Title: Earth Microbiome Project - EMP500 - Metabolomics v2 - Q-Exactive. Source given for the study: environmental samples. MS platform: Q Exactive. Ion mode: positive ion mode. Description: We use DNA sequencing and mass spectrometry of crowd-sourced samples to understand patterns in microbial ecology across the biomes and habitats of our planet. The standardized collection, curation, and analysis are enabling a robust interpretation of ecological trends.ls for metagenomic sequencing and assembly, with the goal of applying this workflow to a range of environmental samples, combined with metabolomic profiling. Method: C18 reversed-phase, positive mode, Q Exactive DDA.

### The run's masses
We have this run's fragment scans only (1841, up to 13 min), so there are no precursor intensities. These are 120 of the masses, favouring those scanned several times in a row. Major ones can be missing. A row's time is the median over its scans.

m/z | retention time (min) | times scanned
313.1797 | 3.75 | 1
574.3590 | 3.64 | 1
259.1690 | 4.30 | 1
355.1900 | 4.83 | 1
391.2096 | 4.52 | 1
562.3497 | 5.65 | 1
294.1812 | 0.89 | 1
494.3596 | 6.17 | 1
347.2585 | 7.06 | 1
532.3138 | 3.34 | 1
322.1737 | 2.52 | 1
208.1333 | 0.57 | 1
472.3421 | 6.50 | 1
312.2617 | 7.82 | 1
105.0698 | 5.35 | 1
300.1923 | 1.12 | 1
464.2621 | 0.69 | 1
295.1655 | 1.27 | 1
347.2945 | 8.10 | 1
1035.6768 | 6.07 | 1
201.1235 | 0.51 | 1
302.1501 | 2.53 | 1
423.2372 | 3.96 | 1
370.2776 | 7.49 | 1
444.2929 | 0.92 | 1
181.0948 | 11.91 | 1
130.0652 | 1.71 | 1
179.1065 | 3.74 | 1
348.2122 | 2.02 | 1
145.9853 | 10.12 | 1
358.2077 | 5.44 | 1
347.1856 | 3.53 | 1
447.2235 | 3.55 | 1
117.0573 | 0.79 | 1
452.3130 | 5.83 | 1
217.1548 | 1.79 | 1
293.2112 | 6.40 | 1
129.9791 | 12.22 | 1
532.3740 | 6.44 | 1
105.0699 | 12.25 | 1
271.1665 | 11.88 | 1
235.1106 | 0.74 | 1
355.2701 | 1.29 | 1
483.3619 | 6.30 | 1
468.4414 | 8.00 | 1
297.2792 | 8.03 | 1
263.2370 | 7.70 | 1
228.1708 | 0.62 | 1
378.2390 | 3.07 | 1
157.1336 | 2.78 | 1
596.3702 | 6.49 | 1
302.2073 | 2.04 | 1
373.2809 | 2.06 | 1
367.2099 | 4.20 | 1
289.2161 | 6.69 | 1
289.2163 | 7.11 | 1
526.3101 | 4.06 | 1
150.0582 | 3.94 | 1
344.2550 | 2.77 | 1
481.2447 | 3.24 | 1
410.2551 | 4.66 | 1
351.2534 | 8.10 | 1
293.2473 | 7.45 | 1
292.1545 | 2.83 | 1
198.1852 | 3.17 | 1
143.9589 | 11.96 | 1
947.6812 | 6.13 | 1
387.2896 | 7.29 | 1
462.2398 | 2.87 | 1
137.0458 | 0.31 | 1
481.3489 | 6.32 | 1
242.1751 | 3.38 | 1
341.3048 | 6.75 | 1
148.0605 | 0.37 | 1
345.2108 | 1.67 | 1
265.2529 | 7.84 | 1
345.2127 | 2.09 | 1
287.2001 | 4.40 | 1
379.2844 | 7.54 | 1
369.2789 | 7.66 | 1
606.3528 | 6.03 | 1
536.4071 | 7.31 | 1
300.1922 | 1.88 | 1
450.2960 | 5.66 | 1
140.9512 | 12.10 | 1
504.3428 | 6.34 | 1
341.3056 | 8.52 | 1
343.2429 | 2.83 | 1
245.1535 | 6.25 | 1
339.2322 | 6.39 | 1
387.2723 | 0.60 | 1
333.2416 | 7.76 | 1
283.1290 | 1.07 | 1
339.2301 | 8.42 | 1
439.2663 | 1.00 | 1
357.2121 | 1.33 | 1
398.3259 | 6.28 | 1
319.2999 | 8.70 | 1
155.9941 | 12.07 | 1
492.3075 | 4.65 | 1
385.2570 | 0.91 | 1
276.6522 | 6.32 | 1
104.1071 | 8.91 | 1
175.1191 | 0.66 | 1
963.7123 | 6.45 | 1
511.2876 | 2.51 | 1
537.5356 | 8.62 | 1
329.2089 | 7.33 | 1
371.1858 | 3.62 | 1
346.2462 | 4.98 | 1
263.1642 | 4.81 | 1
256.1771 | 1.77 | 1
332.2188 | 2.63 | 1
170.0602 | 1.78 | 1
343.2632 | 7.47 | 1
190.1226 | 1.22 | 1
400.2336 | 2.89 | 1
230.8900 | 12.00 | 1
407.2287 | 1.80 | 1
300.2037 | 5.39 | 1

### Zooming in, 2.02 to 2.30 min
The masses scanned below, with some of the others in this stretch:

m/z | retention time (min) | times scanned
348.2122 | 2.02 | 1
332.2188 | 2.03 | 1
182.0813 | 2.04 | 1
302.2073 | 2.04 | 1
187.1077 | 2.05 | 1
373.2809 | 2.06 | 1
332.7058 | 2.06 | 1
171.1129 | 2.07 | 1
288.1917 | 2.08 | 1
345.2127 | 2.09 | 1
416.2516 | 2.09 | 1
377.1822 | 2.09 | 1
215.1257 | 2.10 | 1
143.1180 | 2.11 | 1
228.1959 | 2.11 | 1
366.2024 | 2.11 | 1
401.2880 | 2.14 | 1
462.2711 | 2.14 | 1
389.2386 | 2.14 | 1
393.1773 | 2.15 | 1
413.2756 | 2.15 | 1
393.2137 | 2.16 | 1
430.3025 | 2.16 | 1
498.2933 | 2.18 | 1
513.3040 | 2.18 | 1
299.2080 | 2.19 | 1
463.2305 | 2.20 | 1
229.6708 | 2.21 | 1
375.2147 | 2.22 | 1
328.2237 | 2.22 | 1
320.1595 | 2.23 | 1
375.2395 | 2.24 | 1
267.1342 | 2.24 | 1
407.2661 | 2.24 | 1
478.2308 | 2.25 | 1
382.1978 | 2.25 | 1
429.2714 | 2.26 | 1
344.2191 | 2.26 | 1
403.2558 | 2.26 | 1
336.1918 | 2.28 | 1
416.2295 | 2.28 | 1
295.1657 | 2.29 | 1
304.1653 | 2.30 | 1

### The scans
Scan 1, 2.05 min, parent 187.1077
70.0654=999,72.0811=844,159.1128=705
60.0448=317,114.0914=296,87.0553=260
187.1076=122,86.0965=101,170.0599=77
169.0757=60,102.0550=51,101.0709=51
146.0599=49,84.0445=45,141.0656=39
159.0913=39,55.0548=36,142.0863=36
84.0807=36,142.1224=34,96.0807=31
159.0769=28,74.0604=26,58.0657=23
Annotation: The ion is C8H15N2O3+.
Candidates for C8H14N2O3 [M+H]+, with the chance of each:
3-(hydroxymethyl)-6-propan-2-ylpiperazine-2,5-dione, CC(C)C1NC(=O)C(CO)NC1=O (0.26)
not listed (0.74)
Assigned peaks:
m/z 60.0448 C2H6NO+
m/z 70.0654 C4H8N+
m/z 72.0811 C4H10N+
m/z 84.0445 C4H6NO+
m/z 86.0965 C5H12N+
m/z 87.0553 C3H7N2O+
m/z 101.0709 C4H9N2O+
m/z 102.0550 C4H8NO2+
m/z 114.0914 C6H12NO+
m/z 159.1128 C7H15N2O2+
m/z 187.1076 precursor

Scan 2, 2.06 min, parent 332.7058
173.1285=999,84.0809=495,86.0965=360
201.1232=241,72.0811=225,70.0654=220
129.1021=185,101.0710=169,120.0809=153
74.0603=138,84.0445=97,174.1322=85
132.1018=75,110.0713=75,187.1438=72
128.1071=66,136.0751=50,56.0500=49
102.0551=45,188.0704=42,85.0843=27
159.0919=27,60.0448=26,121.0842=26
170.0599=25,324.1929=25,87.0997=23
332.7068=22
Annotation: Low-mass fragments fit 132.1018 C6H14NO2+, 129.1021 C6H13N2O+, 128.1071 C7H14NO+, 120.0809 C8H10N+, 110.0713 C5H8N3+, 101.0710 C4H9N2O+, 86.0965 C5H12N+, 84.0809 C5H10N+, 84.0445 C4H6NO+, 74.0603 C3H8NO+, 72.0811 C4H10N+, 70.0654 C4H8N+. Often a marker: 120.0809 (phenylalanine immonium), 86.0965 (leucine or isoleucine immonium), 84.0809 (lysine or pipecolate immonium); isomers are possible. Formula: undetermined. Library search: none.

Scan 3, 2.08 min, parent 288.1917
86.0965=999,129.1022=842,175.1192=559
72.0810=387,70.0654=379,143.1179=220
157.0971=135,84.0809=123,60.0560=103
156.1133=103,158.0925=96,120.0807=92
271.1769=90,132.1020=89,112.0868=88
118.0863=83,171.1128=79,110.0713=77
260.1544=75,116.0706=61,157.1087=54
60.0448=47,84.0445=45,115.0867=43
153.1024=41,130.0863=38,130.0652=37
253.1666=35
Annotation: Likely formula C13H25N3O4 ([M+H]+, ion C13H26N3O4+).
Candidates for C13H25N3O4 [M+H]+, with the chance of each:
Gly-Ile-Val, CCC(C)C(NC(=O)CN)C(=O)NC(C(=O)O)C(C)C (0.07)
Gly-Val-Ile, CCC(C)C(NC(=O)C(NC(=O)CN)C(C)C)C(=O)O (0.06)
not listed (0.87)
Assigned peaks:
m/z 60.0448 C2H6NO+
m/z 70.0654 C4H8N+
m/z 72.0810 C4H10N+
m/z 84.0445 C4H6NO+
m/z 84.0809 C5H10N+
m/z 86.0965 C5H12N+
m/z 110.0713 C5H8N3+
m/z 112.0868 C5H10N3+
m/z 115.0867 C5H11N2O+
m/z 116.0706 C5H10NO2+
m/z 118.0863 C5H12NO2+
m/z 120.0807 C8H10N+
m/z 129.1022 C6H13N2O+
m/z 132.1020 C6H14NO2+
m/z 143.1179 C7H15N2O+
m/z 153.1024 C8H13N2O+
m/z 156.1133 C7H14N3O+
m/z 157.0971 C7H13N2O2+
m/z 158.0925 C6H12N3O2+
m/z 171.1128 C8H15N2O2+

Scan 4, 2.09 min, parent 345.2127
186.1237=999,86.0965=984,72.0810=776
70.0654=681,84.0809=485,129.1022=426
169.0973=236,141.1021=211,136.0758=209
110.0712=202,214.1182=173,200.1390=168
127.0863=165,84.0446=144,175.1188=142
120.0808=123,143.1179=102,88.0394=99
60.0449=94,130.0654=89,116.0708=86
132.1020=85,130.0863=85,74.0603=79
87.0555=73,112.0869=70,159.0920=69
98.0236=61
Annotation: Likely formula C15H28N4O5 ([M+H]+, ion C15H29N4O5+).
Candidates for C15H28N4O5 [M+H]+, with the chance of each:
Asn-Val-Ile, CCC(C)C(NC(=O)C(NC(=O)C(N)CC(N)=O)C(C)C)C(=O)O (0.16)
Asn-Val-Leu, CC(C)CC(NC(=O)C(NC(=O)C(N)CC(N)=O)C(C)C)C(=O)O (0.06)
not listed (0.78)
Assigned peaks:
m/z 60.0449 C2H6NO+
m/z 70.0654 C4H8N+
m/z 72.0810 C4H10N+
m/z 74.0603 C3H8NO+
m/z 84.0446 C4H6NO+
m/z 84.0809 C5H10N+
m/z 86.0965 C5H12N+
m/z 87.0555 C3H7N2O+
m/z 88.0394 C3H6NO2+
m/z 98.0236 C4H4NO2+
m/z 110.0712 C5H8N3+
m/z 112.0869 C5H10N3+
m/z 116.0708 C5H10NO2+
m/z 120.0808 C8H10N+
m/z 127.0863 C6H11N2O+
m/z 129.1022 C6H13N2O+
m/z 130.0654 C9H8N+
m/z 130.0863 C6H12NO2+
m/z 132.1020 C6H14NO2+
m/z 136.0758 C8H10NO+
m/z 141.1021 C7H13N2O+
m/z 143.1179 C7H15N2O+
m/z 159.0920 C10H11N2+
m/z 169.0973 C8H13N2O2+
m/z 175.1188 C6H15N4O2+
m/z 186.1237 C8H16N3O2+
m/z 200.1390 C9H18N3O2+
m/z 214.1182 C9H16N3O3+

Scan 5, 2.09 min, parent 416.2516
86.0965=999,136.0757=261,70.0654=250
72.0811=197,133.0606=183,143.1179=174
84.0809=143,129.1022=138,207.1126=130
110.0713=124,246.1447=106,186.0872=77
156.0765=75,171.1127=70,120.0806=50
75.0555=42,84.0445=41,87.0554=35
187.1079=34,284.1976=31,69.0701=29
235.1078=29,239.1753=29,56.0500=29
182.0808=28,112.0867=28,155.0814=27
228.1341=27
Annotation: Likely formula C18H33N5O6 ([M+H]+, ion C18H34N5O6+).
Assigned peaks:
m/z 70.0654 C4H8N+
m/z 72.0811 C4H10N+
m/z 75.0555 C2H7N2O+
m/z 84.0445 C4H6NO+
m/z 84.0809 C5H10N+
m/z 86.0965 C5H12N+
m/z 110.0713 C5H8N3+
m/z 120.0806 C8H10N+
m/z 129.1022 C6H13N2O+
m/z 133.0606 C4H9N2O3+
m/z 136.0757 C8H10NO+
m/z 143.1179 C7H15N2O+
m/z 156.0765 C6H10N3O2+
m/z 171.1127 C8H15N2O2+
m/z 186.0872 C7H12N3O3+
m/z 207.1126 C11H15N2O2+
m/z 246.1447 C10H20N3O4+

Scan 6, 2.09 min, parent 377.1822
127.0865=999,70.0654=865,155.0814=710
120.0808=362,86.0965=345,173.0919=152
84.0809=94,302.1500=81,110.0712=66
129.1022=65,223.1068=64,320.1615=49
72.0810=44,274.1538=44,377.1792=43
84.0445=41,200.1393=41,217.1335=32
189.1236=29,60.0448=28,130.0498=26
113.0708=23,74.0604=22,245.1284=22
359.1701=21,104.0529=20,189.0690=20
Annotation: Likely formula C18H24N4O5 ([M+H]+, ion C18H25N4O5+).
Candidates for C18H24N4O5 [M+H]+, with the chance of each:
NCC(=O)N1CCCC1C(=O)NC(Cc1ccccc1)C(=O)NCC(=O)O (in silico) (0.20)
not listed (0.80)
Assigned peaks:
m/z 70.0654 C4H8N+
m/z 72.0810 C4H10N+
m/z 84.0445 C4H6NO+
m/z 84.0809 C5H10N+
m/z 86.0965 C5H12N+
m/z 110.0712 C5H8N3+
m/z 120.0808 C8H10N+
m/z 127.0865 C6H11N2O+
m/z 129.1022 C6H13N2O+
m/z 155.0814 C7H11N2O2+
m/z 173.0919 C7H13N2O3+
m/z 200.1393 C9H18N3O2+
m/z 223.1068 C11H15N2O3+
m/z 274.1538 C15H20N3O2+
m/z 302.1500 C16H20N3O3+
m/z 320.1615 C16H22N3O4+
m/z 377.1792 precursor

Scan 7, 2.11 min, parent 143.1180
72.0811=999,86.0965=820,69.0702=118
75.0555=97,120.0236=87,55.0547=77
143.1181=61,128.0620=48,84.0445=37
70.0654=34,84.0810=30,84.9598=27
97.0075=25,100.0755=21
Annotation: The ion is C7H15N2O+.
Assigned peaks:
m/z 55.0547 C4H7+
m/z 69.0702 C5H9+
m/z 72.0811 C4H10N+
m/z 75.0555 C2H7N2O+
m/z 86.0965 C5H12N+
m/z 143.1181 precursor

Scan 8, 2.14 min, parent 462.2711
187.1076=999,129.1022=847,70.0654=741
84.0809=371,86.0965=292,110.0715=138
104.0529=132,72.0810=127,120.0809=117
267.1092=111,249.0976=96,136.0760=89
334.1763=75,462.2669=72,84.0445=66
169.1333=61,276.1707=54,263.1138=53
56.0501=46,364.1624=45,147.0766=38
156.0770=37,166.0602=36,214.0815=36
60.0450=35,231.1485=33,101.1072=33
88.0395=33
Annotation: Likely formula C23H35N5O5 ([M+H]+, ion C23H36N5O5+).
Assigned peaks:
m/z 56.0501 C3H6N+
m/z 70.0654 C4H8N+
m/z 72.0810 C4H10N+
m/z 84.0445 C4H6NO+
m/z 84.0809 C5H10N+
m/z 86.0965 C5H12N+
m/z 110.0715 C5H8N3+
m/z 120.0809 C8H10N+
m/z 129.1022 C6H13N2O+
m/z 136.0760 C8H10NO+
m/z 169.1333 C9H17N2O+
m/z 187.1076 C8H15N2O3+
m/z 249.0976 C11H13N4O3+
m/z 263.1138 C12H15N4O3+
m/z 267.1092 C11H15N4O4+
m/z 276.1707 C15H22N3O2+
m/z 334.1763 C17H24N3O4+
m/z 364.1624 C16H22N5O5+
m/z 462.2669 precursor

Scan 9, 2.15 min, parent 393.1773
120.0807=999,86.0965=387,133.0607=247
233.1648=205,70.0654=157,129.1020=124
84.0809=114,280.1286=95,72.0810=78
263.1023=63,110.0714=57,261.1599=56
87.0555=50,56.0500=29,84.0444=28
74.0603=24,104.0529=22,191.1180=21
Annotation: Likely formula C18H24N4O6 ([M+H]+, ion C18H25N4O6+). Class: Polypeptides.
Candidates for C18H24N4O6 [M+H]+, with the chance of each:
CC(=O)NC(C)C(=O)NC(Cc1ccccc1)C(=O)NC(CC(N)=O)C(=O)O (in silico) (0.21)
not listed (0.79)
Assigned peaks:
m/z 70.0654 C4H8N+
m/z 72.0810 C4H10N+
m/z 84.0809 C5H10N+
m/z 86.0965 C5H12N+
m/z 87.0555 C3H7N2O+
m/z 110.0714 C5H8N3+
m/z 120.0807 C8H10N+
m/z 129.1020 C6H13N2O+
m/z 133.0607 C4H9N2O3+
m/z 233.1648 C14H21N2O+
m/z 261.1599 C15H21N2O2+
m/z 263.1023 C13H15N2O4+
m/z 280.1286 C13H18N3O4+

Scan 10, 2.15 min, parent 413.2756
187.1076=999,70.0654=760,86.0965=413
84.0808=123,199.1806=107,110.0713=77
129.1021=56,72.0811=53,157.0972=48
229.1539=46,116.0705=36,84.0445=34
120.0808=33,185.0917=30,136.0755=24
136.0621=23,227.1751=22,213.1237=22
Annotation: [M+H]+ of C20H36N4O5; a weak lead is CCC(C)C(NC(=O)C(N)CC(C)C)C(=O)N1CCCC1C(=O)NC(C)C(=O)O or something close to it.
Candidates for C20H36N4O5 [M+H]+, with the chance of each:
CCC(C)C(NC(=O)C(N)CC(C)C)C(=O)N1CCCC1C(=O)NC(C)C(=O)O (0.18)
CCC(C)C(N)C(=O)NC(C(=O)N1CCCC1C(=O)NC(C)C(=O)O)C(C)CC (in silico) (0.06)
not listed (0.76)
Assigned peaks:
m/z 70.0654 C4H8N+
m/z 72.0811 C4H10N+
m/z 84.0808 C5H10N+
m/z 86.0965 C5H12N+
m/z 110.0713 C5H8N3+
m/z 129.1021 C6H13N2O+
m/z 157.0972 C7H13N2O2+
m/z 187.1076 C8H15N2O3+
m/z 199.1806 C11H23N2O+
m/z 229.1539 C11H21N2O3+

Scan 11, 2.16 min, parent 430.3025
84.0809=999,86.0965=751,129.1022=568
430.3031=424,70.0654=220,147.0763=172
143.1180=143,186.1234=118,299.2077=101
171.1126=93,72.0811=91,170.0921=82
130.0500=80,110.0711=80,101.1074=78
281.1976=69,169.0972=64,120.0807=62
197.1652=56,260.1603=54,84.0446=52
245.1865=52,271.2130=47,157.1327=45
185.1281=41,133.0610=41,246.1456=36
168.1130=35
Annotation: Elutes with scan 10, and the two masses fit one molecule, C20H36N4O5, as [M+H]+ there and [M+NH4]+ here. The ion is then C20H40N5O5+.
Assigned peaks:
m/z 70.0654 C4H8N+
m/z 72.0811 C4H10N+
m/z 84.0446 C4H6NO+
m/z 84.0809 C5H10N+
m/z 86.0965 C5H12N+
m/z 101.1074 C5H13N2+
m/z 110.0711 C5H8N3+
m/z 120.0807 C8H10N+
m/z 129.1022 C6H13N2O+
m/z 130.0500 C5H8NO3+
m/z 133.0610 C4H9N2O3+
m/z 143.1180 C7H15N2O+
m/z 147.0763 C5H11N2O3+
m/z 157.1327 C8H17N2O+
m/z 169.0972 C8H13N2O2+
m/z 170.0921 C7H12N3O2+
m/z 171.1126 C8H15N2O2+
m/z 185.1281 C9H17N2O2+
m/z 186.1234 C8H16N3O2+
m/z 197.1652 C11H21N2O+
m/z 245.1865 C12H25N2O3+
m/z 260.1603 C11H22N3O4+
m/z 271.2130 C13H27N4O2+
m/z 281.1976 C14H25N4O2+
m/z 299.2077 C14H27N4O3+
m/z 430.3031 precursor

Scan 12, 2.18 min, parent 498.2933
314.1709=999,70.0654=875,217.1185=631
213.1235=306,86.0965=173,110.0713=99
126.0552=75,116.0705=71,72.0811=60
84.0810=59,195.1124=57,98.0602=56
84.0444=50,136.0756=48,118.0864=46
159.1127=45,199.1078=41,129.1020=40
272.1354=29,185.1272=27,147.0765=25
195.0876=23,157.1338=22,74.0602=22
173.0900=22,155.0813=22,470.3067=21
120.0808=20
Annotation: Likely formula C23H39N5O7 ([M+H]+, ion C23H40N5O7+). A better scan would help confirm this.
Assigned peaks:
m/z 70.0654 C4H8N+
m/z 72.0811 C4H10N+
m/z 84.0444 C4H6NO+
m/z 84.0810 C5H10N+
m/z 86.0965 C5H12N+
m/z 98.0602 C5H8NO+
m/z 110.0713 C5H8N3+
m/z 116.0705 C5H10NO2+
m/z 118.0864 C5H12NO2+
m/z 126.0552 C6H8NO2+
m/z 129.1020 C6H13N2O+
m/z 136.0756 C8H10NO+
m/z 159.1127 C7H15N2O2+
m/z 195.1124 C10H15N2O2+
m/z 199.1078 C9H15N2O3+
m/z 213.1235 C10H17N2O3+
m/z 217.1185 C9H17N2O4+
m/z 314.1709 C14H24N3O5+

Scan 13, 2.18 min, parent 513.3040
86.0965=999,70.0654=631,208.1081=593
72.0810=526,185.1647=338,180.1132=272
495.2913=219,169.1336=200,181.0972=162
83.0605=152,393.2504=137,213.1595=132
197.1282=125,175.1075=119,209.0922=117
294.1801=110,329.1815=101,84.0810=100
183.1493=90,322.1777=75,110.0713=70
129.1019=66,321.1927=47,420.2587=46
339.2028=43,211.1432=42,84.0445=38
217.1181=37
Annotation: Ion formula probably C23H41N6O7+. This ion alone may not settle the call.
Assigned peaks:
m/z 70.0654 C4H8N+
m/z 72.0810 C4H10N+
m/z 83.0605 C4H7N2+
m/z 84.0810 C5H10N+
m/z 86.0965 C5H12N+
m/z 110.0713 C5H8N3+
m/z 129.1019 C6H13N2O+
m/z 169.1336 C9H17N2O+
m/z 175.1075 C7H15N2O3+
m/z 180.1132 C9H14N3O+
m/z 181.0972 C9H13N2O2+
m/z 183.1493 C10H19N2O+
m/z 185.1647 C10H21N2O+
m/z 197.1282 C10H17N2O2+
m/z 208.1081 C10H14N3O2+
m/z 209.0922 C10H13N2O3+
m/z 211.1432 C11H19N2O2+
m/z 213.1595 C11H21N2O2+
m/z 321.1927 C16H25N4O3+
m/z 329.1815 C14H25N4O5+
m/z 339.2028 C16H27N4O4+
m/z 393.2504 C20H33N4O4+
m/z 420.2587 C21H34N5O4+
m/z 495.2913 C23H39N6O6+

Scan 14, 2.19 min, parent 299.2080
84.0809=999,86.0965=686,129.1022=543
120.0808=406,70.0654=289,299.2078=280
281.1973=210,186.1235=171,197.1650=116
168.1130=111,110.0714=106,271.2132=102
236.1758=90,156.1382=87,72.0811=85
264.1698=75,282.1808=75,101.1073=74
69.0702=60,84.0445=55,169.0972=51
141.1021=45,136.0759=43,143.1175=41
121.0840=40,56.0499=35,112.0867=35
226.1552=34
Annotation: Ion formula probably C14H27N4O3+.
Assigned peaks:
m/z 69.0702 C5H9+
m/z 70.0654 C4H8N+
m/z 72.0811 C4H10N+
m/z 84.0445 C4H6NO+
m/z 84.0809 C5H10N+
m/z 86.0965 C5H12N+
m/z 101.1073 C5H13N2+
m/z 110.0714 C5H8N3+
m/z 120.0808 C8H10N+
m/z 129.1022 C6H13N2O+
m/z 136.0759 C8H10NO+
m/z 141.1021 C7H13N2O+
m/z 143.1175 C7H15N2O+
m/z 156.1382 C9H18NO+
m/z 168.1130 C8H14N3O+
m/z 169.0972 C8H13N2O2+
m/z 186.1235 C8H16N3O2+
m/z 197.1650 C11H21N2O+
m/z 236.1758 C13H22N3O+
m/z 264.1698 C14H22N3O2+
m/z 271.2132 C13H27N4O2+
m/z 281.1973 C14H25N4O2+
m/z 282.1808 C14H24N3O3+
m/z 299.2078 precursor

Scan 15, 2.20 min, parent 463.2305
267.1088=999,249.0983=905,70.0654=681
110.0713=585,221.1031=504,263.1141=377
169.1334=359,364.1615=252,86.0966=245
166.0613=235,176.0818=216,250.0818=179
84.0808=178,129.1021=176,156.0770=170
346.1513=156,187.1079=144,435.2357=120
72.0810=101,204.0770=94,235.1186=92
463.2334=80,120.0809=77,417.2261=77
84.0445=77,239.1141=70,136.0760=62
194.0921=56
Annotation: The ion is C21H31N6O6+.
Assigned peaks:
m/z 70.0654 C4H8N+
m/z 72.0810 C4H10N+
m/z 84.0445 C4H6NO+
m/z 84.0808 C5H10N+
m/z 86.0966 C5H12N+
m/z 110.0713 C5H8N3+
m/z 120.0809 C8H10N+
m/z 129.1021 C6H13N2O+
m/z 136.0760 C8H10NO+
m/z 156.0770 C6H10N3O2+
m/z 166.0613 C7H8N3O2+
m/z 169.1334 C9H17N2O+
m/z 176.0818 C9H10N3O+
m/z 187.1079 C8H15N2O3+
m/z 194.0921 C9H12N3O2+
m/z 204.0770 C10H10N3O2+
m/z 221.1031 C10H13N4O2+
m/z 239.1141 C10H15N4O3+
m/z 249.0983 C11H13N4O3+
m/z 250.0818 C11H12N3O4+
m/z 263.1141 C12H15N4O3+
m/z 267.1088 C11H15N4O4+
m/z 346.1513 C16H20N5O4+
m/z 364.1615 C16H22N5O5+
m/z 417.2261 C20H29N6O4+
m/z 435.2357 C20H31N6O5+
m/z 463.2334 precursor

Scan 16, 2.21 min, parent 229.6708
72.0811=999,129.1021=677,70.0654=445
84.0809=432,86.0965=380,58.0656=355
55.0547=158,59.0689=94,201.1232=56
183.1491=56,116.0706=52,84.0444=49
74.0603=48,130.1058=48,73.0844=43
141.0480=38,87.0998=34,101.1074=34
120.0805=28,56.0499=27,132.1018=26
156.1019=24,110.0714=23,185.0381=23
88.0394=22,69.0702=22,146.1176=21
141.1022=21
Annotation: Formula: undetermined. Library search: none.

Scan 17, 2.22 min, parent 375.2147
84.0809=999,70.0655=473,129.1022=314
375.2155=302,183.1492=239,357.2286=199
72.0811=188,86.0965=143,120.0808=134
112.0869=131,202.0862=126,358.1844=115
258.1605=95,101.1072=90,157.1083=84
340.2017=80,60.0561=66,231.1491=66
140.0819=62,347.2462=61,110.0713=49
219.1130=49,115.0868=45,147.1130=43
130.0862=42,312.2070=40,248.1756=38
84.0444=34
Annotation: Low-mass fragments fit 157.1083 C6H13N4O+, 140.0819 C6H10N3O+, 129.1022 C6H13N2O+, 120.0808 C8H10N+, 112.0869 C5H10N3+, 101.1072 C5H13N2+, 86.0965 C5H12N+, 84.0809 C5H10N+, 72.0811 C4H10N+, 70.0655 C4H8N+. Often a marker: 84.0809 (lysine or pipecolate immonium), 70.0655 (proline immonium); isomers are possible. Tentative formulas, best first: C18H27N6O3+, score 0.23. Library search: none.

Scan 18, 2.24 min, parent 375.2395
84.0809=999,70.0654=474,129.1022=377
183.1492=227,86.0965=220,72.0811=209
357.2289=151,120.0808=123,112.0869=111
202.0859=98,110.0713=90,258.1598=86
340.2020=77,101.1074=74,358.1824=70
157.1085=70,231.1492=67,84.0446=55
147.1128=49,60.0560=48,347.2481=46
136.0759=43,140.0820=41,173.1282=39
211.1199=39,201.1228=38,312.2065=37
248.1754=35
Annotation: Losses from the precursor: H2O to 357.2289. Tentative formulas, best first: C20H31N4O3+, score 0.85. The first would be C20H30N4O3 as [M+H]+. Assuming C20H31N4O3+: fragment formulas: 357.2289 C20H29N4O2+, 340.2020 C20H26N3O2+, 258.1598 C15H20N3O+, 231.1492 C14H19N2O+, 202.0859 C12H12NO2+, 183.1492 C10H19N2O+, 157.1085 C6H13N4O+, 147.1128 C6H15N2O2+, 140.0820 C6H10N3O+, 136.0759 C8H10NO+, 129.1022 C6H13N2O+, 120.0808 C8H10N+, 112.0869 C5H10N3+, 110.0713 C5H8N3+, 101.1074 C5H13N2+, 86.0965 C5H12N+, 84.0809 C5H10N+, 84.0446 C4H6NO+, 72.0811 C4H10N+, 70.0654 C4H8N+. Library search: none.

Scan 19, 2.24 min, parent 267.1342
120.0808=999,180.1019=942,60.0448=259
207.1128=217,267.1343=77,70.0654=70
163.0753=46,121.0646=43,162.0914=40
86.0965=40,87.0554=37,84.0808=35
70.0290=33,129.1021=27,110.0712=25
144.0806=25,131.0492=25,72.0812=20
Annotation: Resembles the [M+H]+ spectrum of Ser-phe (NC(CO)C(=O)NC(Cc1ccccc1)C(=O)O, m/z 253.1183); the precursor differs by +CH2. 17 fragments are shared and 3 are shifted. That gives C13H18N2O4 ([M+H]+). Suggests one more CH2 (methylated form or homolog). The scaffold is a hypothesis.
Assigned peaks:
m/z 60.0448 C2H6NO+
m/z 70.0654 C4H8N+
m/z 72.0812 C4H10N+
m/z 84.0808 C5H10N+
m/z 86.0965 C5H12N+
m/z 87.0554 C3H7N2O+
m/z 120.0808 C8H10N+
m/z 129.1021 C6H13N2O+
m/z 131.0492 C9H7O+
m/z 144.0806 C10H10N+
m/z 162.0914 C10H12NO+
m/z 163.0753 C10H11O2+
m/z 180.1019 C10H14NO2+
m/z 207.1128 C11H15N2O2+
m/z 267.1343 precursor

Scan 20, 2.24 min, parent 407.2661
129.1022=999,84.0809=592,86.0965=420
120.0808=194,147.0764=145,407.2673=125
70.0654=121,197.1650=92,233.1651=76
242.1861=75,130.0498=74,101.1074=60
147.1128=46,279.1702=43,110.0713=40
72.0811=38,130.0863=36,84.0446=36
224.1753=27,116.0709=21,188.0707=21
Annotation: Likely formula C21H34N4O4 ([M+H]+, ion C21H35N4O4+). Class: Polypeptides.
Candidates for C21H34N4O4 [M+H]+, with the chance of each:
Lys-Leu-Phe, CC(C)CC(NC(=O)C(N)CCCCN)C(=O)NC(Cc1ccccc1)C(=O)O (0.17)
Lys-Ile-Phe, CCC(C)C(NC(=O)C(N)CCCCN)C(=O)NC(Cc1ccccc1)C(=O)O (0.12)
Leu-Lys-Phe, CC(C)CC(N)C(=O)NC(CCCCN)C(=O)NC(Cc1ccccc1)C(=O)O (0.05)
not listed (0.66)
Assigned peaks:
m/z 70.0654 C4H8N+
m/z 84.0809 C5H10N+
m/z 86.0965 C5H12N+
m/z 101.1074 C5H13N2+
m/z 110.0713 C5H8N3+
m/z 120.0808 C8H10N+
m/z 129.1022 C6H13N2O+
m/z 130.0498 C5H8NO3+
m/z 147.0764 C5H11N2O3+
m/z 147.1128 C6H15N2O2+
m/z 197.1650 C11H21N2O+
m/z 233.1651 C14H21N2O+
m/z 242.1861 C12H24N3O2+
m/z 279.1702 C15H23N2O3+
m/z 407.2673 precursor

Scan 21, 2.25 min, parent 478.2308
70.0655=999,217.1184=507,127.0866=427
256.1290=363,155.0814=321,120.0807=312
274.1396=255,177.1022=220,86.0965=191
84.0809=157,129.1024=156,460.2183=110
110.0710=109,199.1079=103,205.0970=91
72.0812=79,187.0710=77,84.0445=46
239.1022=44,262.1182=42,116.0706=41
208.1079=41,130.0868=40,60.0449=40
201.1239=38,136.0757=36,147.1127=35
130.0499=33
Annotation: Ion formula probably C22H32N5O7+.
Assigned peaks:
m/z 60.0449 C2H6NO+
m/z 70.0655 C4H8N+
m/z 72.0812 C4H10N+
m/z 84.0445 C4H6NO+
m/z 84.0809 C5H10N+
m/z 86.0965 C5H12N+
m/z 110.0710 C5H8N3+
m/z 116.0706 C5H10NO2+
m/z 120.0807 C8H10N+
m/z 127.0866 C6H11N2O+
m/z 129.1024 C6H13N2O+
m/z 130.0868 C6H12NO2+
m/z 155.0814 C7H11N2O2+
m/z 177.1022 C10H13N2O+
m/z 187.0710 C7H11N2O4+
m/z 199.1079 C9H15N2O3+
m/z 205.0970 C11H13N2O2+
m/z 208.1079 C10H14N3O2+
m/z 217.1184 C9H17N2O4+
m/z 239.1022 C11H15N2O4+
m/z 256.1290 C11H18N3O4+
m/z 262.1182 C13H16N3O3+
m/z 274.1396 C11H20N3O5+
m/z 460.2183 C22H30N5O6+

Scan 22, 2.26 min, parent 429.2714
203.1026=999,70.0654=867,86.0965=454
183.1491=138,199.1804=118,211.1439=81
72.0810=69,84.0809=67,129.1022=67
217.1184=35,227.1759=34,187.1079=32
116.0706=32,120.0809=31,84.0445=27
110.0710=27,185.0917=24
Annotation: Likely formula C20H36N4O6 ([M+H]+, ion C20H37N4O6+).
Candidates for C20H36N4O6 [M+H]+, with the chance of each:
CC(C)CC(N)C(=O)NC(CC(C)C)C(=O)N1CCCC1C(=O)NC(CO)C(=O)O (in silico) (0.05)
CCC(C)C(NC(=O)C(N)CC(C)C)C(=O)N1CCCC1C(=O)NC(CO)C(=O)O (in silico) (0.05)
CCC(C)C(N)C(=O)NC(C(=O)N1CCCC1C(=O)NC(CO)C(=O)O)C(C)CC (in silico) (0.03)
not listed (0.87)
Assigned peaks:
m/z 70.0654 C4H8N+
m/z 72.0810 C4H10N+
m/z 84.0809 C5H10N+
m/z 86.0965 C5H12N+
m/z 129.1022 C6H13N2O+
m/z 183.1491 C10H19N2O+
m/z 199.1804 C11H23N2O+
m/z 203.1026 C8H15N2O4+
m/z 211.1439 C11H19N2O2+

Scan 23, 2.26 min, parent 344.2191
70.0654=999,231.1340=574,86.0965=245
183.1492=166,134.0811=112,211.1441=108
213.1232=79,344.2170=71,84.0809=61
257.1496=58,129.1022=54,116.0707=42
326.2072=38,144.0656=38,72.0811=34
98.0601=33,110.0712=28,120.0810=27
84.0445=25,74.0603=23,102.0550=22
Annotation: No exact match. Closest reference: diprotin A, CCC(C)C(N)C(=O)N1CCCC1C(=O)NC(C(=O)O)C(C)CC ([M+H]+ 342.2387), shifted by +1.9793 (+O -CH2). 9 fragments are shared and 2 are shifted. Ion C16H30N3O5+, neutral C16H29N3O5. The scaffold is a hypothesis.
Assigned peaks:
m/z 70.0654 C4H8N+
m/z 72.0811 C4H10N+
m/z 74.0603 C3H8NO+
m/z 84.0445 C4H6NO+
m/z 84.0809 C5H10N+
m/z 86.0965 C5H12N+
m/z 98.0601 C5H8NO+
m/z 116.0707 C5H10NO2+
m/z 129.1022 C6H13N2O+
m/z 134.0811 C5H12NO3+
m/z 183.1492 C10H19N2O+
m/z 211.1441 C11H19N2O2+
m/z 213.1232 C10H17N2O3+
m/z 231.1340 C10H19N2O4+
m/z 344.2170 precursor

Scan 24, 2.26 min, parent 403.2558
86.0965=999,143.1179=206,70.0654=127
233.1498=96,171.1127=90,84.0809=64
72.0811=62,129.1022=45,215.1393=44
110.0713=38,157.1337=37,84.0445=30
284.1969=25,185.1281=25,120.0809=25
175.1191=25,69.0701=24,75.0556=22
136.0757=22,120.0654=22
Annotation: Likely formula C18H34N4O6 ([M+H]+, ion C18H35N4O6+).
Assigned peaks:
m/z 70.0654 C4H8N+
m/z 72.0811 C4H10N+
m/z 84.0809 C5H10N+
m/z 86.0965 C5H12N+
m/z 129.1022 C6H13N2O+
m/z 143.1179 C7H15N2O+
m/z 171.1127 C8H15N2O2+
m/z 215.1393 C10H19N2O3+
m/z 233.1498 C10H21N2O4+

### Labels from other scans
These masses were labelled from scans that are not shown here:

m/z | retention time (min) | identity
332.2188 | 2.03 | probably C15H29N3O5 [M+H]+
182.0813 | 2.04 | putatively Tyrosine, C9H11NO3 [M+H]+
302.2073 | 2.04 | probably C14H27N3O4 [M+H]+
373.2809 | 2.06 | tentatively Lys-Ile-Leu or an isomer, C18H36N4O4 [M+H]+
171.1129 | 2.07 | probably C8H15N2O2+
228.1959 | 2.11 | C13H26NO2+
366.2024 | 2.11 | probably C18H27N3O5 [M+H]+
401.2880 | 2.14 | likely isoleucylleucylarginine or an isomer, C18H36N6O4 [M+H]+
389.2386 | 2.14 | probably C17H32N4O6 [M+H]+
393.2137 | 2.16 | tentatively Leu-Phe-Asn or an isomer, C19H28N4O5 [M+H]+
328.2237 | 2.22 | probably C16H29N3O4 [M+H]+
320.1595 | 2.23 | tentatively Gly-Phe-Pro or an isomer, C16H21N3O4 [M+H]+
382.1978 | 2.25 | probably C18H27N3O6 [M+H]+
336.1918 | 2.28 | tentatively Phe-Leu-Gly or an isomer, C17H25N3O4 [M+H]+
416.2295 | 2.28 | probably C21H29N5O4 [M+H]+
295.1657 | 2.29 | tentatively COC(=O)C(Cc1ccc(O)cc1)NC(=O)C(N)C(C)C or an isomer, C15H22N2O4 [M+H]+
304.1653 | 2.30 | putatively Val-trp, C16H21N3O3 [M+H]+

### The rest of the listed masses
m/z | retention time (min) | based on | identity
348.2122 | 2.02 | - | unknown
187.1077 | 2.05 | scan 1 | C8H15N2O3+
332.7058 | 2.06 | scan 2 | unknown
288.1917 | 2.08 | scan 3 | probably C13H25N3O4 [M+H]+
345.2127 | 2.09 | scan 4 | probably C15H28N4O5 [M+H]+
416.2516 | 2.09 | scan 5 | probably C18H33N5O6 [M+H]+
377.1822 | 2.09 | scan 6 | probably C18H24N4O5 [M+H]+
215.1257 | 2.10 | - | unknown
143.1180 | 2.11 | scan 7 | C7H15N2O+
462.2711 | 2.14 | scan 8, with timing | probably [M+H-2H2O]+ of the molecule that gives 498.2933 (C23H39N5O7)
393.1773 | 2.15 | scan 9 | probably C18H24N4O6 [M+H]+
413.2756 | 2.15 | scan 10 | tentatively CCC(C)C(NC(=O)C(N)CC(C)C)C(=O)N1CCCC1C(=O)NC(C)C(=O)O or an isomer, C20H36N4O5 [M+H]+
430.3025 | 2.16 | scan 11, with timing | probably [M+NH4]+ of the molecule that gives 413.2756 (C20H36N4O5)
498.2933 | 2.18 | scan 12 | probably C23H39N5O7 [M+H]+
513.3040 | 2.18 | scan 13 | tentatively C23H41N6O7+
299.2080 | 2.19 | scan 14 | tentatively C14H27N4O3+
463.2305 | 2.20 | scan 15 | C21H31N6O6+
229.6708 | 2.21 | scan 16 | unknown
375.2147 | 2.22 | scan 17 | unknown
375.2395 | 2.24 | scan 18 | unknown
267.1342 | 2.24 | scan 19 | probably C13H18N2O4 [M+H]+
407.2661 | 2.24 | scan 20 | probably C21H34N4O4 [M+H]+
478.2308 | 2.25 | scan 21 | tentatively C22H32N5O7+
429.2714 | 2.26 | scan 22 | probably C20H36N4O6 [M+H]+
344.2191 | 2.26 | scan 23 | probably C16H29N3O5 [M+H]+
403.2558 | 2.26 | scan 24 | probably C18H34N4O6 [M+H]+

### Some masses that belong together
- At 2.15 min, 2 masses probably come from one molecule, tentatively CCC(C)C(NC(=O)C(N)CC(C)C)C(=O)N1CCCC1C(=O)NC(C)C(=O)O or an isomer (C20H36N4O5): 413.2756 [M+H]+ and 430.3025 [M+NH4]+.
- At 2.18 min, 2 masses probably come from one molecule, C23H39N5O7: 498.2933 [M+H]+ and 462.2711 [M+H-2H2O]+.